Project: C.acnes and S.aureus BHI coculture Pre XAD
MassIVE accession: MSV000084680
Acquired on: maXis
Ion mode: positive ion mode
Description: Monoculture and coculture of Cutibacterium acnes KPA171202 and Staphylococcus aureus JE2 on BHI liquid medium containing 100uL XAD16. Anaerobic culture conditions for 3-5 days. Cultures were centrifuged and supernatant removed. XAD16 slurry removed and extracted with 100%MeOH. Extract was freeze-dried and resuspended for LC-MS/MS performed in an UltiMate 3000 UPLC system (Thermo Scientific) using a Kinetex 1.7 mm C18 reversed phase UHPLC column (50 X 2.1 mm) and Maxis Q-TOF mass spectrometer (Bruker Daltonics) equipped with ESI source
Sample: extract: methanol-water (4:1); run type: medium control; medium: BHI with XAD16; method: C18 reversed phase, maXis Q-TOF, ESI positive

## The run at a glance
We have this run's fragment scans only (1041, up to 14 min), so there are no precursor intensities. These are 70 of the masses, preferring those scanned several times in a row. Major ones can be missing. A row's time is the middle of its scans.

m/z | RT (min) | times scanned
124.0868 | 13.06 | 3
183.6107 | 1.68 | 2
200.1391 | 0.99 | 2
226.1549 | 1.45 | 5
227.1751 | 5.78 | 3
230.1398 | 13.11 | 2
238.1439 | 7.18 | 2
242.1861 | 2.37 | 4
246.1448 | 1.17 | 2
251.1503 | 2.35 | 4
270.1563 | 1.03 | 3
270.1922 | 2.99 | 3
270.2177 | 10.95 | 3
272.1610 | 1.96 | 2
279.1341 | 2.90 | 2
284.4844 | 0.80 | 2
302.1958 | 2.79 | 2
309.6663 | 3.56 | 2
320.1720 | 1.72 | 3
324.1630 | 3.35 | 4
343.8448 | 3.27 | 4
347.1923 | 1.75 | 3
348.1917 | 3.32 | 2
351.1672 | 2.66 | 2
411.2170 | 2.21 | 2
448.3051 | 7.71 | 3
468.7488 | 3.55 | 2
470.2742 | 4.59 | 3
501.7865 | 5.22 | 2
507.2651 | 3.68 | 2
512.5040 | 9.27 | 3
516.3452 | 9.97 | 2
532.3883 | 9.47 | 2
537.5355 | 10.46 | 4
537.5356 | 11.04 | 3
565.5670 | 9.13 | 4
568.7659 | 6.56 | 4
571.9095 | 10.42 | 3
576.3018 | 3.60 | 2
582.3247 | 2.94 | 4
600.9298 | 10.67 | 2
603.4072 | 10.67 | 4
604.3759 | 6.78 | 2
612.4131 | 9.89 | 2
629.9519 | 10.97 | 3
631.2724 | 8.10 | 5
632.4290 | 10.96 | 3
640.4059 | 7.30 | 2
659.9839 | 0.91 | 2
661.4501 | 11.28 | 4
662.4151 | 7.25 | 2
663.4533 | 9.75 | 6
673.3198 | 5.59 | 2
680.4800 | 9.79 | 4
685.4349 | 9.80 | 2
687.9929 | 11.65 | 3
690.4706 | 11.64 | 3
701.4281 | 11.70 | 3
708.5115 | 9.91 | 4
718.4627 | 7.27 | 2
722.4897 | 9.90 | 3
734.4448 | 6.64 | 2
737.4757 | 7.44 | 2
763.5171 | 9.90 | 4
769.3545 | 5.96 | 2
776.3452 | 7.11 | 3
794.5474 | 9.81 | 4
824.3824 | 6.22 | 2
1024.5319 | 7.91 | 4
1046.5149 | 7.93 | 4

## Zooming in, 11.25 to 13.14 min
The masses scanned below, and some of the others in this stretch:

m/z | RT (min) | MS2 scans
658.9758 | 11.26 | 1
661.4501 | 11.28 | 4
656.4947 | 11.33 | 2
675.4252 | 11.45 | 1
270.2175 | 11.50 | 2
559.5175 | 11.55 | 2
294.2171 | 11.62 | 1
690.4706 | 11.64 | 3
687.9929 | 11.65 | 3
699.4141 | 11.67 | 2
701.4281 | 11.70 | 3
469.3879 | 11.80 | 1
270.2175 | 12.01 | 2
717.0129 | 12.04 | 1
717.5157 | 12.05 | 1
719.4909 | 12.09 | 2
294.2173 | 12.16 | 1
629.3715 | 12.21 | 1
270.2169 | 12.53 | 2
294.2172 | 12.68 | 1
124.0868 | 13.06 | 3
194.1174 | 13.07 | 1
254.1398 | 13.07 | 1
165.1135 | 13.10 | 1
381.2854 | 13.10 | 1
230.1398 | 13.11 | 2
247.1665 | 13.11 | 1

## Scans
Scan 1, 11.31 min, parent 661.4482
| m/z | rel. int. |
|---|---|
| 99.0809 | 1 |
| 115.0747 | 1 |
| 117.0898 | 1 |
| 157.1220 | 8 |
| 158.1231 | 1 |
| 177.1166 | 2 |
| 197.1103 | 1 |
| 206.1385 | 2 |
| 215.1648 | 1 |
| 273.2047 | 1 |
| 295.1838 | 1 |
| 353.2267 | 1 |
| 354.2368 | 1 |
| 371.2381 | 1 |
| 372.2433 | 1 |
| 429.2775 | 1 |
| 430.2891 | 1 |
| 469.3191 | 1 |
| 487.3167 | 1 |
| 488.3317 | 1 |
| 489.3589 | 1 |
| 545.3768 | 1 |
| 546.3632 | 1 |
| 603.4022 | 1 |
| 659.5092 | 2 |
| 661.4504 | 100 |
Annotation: By mass alone: 157.1220 C9H17O2+, 99.0809 C6H11O+. No confident formula. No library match.

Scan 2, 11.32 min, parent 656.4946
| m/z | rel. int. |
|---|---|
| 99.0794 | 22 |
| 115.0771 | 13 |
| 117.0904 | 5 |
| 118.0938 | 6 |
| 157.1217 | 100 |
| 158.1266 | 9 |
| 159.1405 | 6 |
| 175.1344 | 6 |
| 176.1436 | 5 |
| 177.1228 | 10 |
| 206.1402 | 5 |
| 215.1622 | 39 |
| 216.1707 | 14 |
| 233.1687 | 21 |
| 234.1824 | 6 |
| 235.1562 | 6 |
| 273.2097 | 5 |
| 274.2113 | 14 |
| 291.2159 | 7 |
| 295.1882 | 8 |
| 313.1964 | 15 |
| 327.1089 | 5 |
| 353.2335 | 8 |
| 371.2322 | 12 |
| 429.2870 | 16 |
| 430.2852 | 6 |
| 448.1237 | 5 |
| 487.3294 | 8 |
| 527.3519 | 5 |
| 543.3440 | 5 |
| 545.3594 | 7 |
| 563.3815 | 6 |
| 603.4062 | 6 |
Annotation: Tentative composition C33H70NO11+.

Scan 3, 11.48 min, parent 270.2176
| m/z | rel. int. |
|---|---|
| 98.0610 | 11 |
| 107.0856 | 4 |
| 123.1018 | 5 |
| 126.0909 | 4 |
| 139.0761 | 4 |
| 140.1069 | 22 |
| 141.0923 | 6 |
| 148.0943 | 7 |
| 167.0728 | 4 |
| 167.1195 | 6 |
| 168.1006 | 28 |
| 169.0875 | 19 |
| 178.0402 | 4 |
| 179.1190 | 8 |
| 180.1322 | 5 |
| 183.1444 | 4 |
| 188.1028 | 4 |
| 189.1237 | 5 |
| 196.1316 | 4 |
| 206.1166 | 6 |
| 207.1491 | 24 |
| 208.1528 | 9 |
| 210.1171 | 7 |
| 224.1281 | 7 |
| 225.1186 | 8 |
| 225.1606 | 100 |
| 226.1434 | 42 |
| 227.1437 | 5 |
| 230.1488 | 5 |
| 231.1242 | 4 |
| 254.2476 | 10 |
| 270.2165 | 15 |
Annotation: Tentative composition C14H28N3O2+. This scan alone may not settle the call.

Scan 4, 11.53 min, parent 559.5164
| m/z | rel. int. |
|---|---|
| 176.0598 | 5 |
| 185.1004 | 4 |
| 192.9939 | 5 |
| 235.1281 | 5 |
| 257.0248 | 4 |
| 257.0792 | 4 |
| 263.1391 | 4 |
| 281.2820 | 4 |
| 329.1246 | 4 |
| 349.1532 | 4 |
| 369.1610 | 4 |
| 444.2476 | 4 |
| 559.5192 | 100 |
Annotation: Composition C34H68N2NaO2+; not identified further. This ion alone may not settle the call.

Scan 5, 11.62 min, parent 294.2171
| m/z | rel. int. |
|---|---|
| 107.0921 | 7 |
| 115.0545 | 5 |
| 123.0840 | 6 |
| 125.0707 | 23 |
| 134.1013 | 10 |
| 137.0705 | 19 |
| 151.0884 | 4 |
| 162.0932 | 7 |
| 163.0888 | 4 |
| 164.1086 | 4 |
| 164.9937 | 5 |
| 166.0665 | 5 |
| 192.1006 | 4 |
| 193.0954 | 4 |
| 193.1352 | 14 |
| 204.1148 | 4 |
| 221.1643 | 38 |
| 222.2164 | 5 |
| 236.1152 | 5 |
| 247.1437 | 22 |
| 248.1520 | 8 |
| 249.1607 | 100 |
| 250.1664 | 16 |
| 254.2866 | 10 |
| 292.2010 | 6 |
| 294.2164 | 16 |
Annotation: By mass alone: 137.0705 C7H9N2O+, 125.0707 C6H9N2O+. No confident formula. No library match.

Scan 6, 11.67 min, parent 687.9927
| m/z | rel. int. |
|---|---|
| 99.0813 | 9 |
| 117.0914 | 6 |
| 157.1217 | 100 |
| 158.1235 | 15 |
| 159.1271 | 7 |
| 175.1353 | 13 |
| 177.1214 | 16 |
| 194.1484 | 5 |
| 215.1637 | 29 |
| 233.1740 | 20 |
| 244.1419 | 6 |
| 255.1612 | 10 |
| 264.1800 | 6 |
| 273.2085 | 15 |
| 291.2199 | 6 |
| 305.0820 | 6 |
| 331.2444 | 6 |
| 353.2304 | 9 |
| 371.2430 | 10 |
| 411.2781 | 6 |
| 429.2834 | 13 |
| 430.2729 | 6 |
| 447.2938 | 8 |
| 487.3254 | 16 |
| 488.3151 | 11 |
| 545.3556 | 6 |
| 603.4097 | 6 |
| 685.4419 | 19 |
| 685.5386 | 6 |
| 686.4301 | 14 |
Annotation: By mass alone: 157.1217 C9H17O2+, 117.0914 C6H13O2+. No confident formula. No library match.

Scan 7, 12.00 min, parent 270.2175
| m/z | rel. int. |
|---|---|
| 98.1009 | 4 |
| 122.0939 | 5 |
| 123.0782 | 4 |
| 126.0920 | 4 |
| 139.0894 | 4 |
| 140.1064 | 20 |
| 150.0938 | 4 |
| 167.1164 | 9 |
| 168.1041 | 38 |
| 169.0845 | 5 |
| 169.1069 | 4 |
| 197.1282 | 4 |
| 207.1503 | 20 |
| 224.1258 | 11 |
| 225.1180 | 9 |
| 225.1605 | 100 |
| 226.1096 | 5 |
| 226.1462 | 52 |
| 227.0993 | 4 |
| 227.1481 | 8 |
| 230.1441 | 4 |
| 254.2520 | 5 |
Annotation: Composition C14H28N3O2+; not identified further. This scan alone may not settle the call.

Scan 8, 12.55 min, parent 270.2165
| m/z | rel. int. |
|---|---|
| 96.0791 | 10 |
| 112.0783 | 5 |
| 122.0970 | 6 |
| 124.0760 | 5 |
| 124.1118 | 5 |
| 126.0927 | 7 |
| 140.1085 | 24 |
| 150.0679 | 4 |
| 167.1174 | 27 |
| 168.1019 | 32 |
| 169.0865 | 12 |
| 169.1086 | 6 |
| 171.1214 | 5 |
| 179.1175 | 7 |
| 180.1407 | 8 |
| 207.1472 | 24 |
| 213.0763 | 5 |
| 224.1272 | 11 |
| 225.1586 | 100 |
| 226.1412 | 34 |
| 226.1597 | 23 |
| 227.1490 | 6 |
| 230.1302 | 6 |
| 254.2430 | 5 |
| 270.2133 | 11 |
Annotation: C14H28N3O2+; most likely C14H27N3O2 as [M+H]+. No structure assigned. This scan alone may not settle the call.
Assigned peaks: m/z 225.1586 C12H21N2O2+; m/z 168.1019 C9H14NO2+; m/z 167.1174 C9H15N2O+; m/z 124.1118 C8H14N+; m/z 124.0760 C7H10NO+; m/z 122.0970 C8H12N+

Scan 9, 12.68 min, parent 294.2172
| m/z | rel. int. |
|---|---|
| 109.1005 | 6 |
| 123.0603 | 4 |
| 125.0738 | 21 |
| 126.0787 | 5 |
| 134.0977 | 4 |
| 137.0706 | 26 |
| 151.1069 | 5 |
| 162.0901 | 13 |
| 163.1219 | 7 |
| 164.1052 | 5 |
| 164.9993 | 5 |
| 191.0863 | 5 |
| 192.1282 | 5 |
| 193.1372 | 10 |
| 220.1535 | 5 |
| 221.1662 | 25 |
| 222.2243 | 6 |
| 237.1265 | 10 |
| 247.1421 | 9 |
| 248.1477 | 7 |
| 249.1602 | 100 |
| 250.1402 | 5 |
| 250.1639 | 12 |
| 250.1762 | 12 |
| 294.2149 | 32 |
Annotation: By mass alone: 163.1219 C10H15N2+, 137.0706 C7H9N2O+, 109.1005 C8H13+. Formula candidates: C16H28N3O2+ 0.09. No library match.

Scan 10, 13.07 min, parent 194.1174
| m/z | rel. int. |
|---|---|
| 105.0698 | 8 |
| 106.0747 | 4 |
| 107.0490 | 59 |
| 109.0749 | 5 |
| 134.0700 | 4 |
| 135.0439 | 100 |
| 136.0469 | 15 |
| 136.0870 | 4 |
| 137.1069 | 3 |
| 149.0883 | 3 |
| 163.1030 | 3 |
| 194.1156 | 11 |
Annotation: Composition C11H16NO2+; not identified further. This scan alone may not settle the call.
Candidates for C11H16NO2 [M]+, with the chance of each: (4-carboxyphenyl)methyl-trimethylazanium, C[N+](C)(C)Cc1ccc(C(=O)O)cc1, p=24%; none of these, p=76%
Assigned peaks: m/z 194.1156 precursor; m/z 135.0439 C8H7O2+; m/z 107.0490 C7H7O+; m/z 105.0698 C8H9+

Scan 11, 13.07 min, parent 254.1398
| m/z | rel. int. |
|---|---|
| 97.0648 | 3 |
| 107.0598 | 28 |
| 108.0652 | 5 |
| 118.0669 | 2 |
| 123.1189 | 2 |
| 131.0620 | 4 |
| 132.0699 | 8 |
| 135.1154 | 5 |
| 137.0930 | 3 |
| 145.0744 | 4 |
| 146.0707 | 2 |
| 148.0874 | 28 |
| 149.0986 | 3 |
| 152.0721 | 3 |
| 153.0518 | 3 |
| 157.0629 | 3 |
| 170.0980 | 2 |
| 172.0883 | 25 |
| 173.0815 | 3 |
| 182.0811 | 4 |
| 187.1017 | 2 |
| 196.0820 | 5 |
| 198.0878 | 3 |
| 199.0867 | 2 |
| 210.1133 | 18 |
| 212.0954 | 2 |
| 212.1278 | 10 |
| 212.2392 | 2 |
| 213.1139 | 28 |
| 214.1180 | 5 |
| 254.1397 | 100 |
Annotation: Composition C14H16N5+; not identified further. This scan alone may not settle the call.

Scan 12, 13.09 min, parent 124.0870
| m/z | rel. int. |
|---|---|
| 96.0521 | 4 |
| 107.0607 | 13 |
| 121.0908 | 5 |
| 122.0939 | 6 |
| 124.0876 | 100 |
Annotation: Composition C6H10N3+; not identified further. Possibly formed in the source.

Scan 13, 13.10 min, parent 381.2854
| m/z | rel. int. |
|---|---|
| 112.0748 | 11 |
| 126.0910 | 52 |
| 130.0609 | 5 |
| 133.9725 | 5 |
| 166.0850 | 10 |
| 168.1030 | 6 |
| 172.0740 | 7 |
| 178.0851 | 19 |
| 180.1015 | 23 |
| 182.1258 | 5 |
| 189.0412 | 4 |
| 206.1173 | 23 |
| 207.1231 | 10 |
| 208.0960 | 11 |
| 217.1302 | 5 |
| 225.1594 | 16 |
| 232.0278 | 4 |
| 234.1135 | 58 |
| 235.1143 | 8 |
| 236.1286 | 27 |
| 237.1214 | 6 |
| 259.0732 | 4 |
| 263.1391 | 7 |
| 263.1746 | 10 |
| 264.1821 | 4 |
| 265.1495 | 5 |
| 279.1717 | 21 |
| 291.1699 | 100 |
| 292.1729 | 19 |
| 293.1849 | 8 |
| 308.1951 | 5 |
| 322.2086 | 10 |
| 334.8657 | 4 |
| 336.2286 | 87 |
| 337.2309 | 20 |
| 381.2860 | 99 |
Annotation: C20H37N4O3+; most likely C20H36N4O3 as [M+H]+. No structure assigned.
Candidates for C20H36N4O3 [M+H]+, with the chance of each: CCCCN1C(=O)C(CC(=O)NCCCN(C)C)CC(C(=O)N(C)C)=C1C, p=11%; none of these, p=89%
Assigned peaks: m/z 381.2860 precursor; m/z 336.2286 C18H30N3O3+; m/z 308.1951 C16H26N3O3+; m/z 293.1849 C16H25N2O3+; m/z 263.1746 C15H23N2O2+; m/z 236.1286 C13H18NO3+; m/z 225.1594 C12H21N2O2+; m/z 208.0960 C11H14NO3+; m/z 206.1173 C12H16NO2+; m/z 180.1015 C10H14NO2+; m/z 178.0851 C10H12NO2+; m/z 166.0850 C9H12NO2+; m/z 130.0609 C4H8N3O2+; m/z 126.0910 C7H12NO+; m/z 112.0748 C6H10NO+

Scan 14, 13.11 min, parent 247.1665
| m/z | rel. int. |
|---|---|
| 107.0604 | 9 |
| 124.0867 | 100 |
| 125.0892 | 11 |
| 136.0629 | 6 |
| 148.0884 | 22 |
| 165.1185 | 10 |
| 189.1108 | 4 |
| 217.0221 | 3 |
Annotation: Composition C12H19N6+; not identified further. This scan alone may not settle the call.
Assigned peaks: m/z 124.0867 C6H10N3+; m/z 107.0604 C6H7N2+

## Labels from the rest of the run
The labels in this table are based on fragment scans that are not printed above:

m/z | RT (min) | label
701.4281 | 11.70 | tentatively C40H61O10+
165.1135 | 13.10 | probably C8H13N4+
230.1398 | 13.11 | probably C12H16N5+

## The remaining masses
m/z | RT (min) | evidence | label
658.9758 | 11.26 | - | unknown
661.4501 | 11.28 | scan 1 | unknown
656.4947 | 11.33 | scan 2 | tentatively C33H70NO11+
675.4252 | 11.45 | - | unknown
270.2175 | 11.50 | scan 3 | tentatively C14H28N3O2+
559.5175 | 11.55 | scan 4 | probably C34H68N2NaO2+
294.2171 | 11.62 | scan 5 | unknown
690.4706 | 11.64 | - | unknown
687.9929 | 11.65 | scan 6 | unknown
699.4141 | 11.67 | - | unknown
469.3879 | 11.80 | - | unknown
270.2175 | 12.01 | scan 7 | probably C14H28N3O2+
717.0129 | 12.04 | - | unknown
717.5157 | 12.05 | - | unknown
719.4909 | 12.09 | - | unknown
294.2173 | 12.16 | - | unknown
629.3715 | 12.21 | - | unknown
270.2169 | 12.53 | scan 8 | probably C14H27N3O2 [M+H]+
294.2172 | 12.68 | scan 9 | unknown
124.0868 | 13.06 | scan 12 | probably C6H10N3+
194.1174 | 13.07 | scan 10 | probably C11H16NO2+
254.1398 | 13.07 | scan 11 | probably C14H16N5+
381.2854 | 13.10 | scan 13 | probably C20H36N4O3 [M+H]+
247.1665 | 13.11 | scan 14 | probably C12H19N6+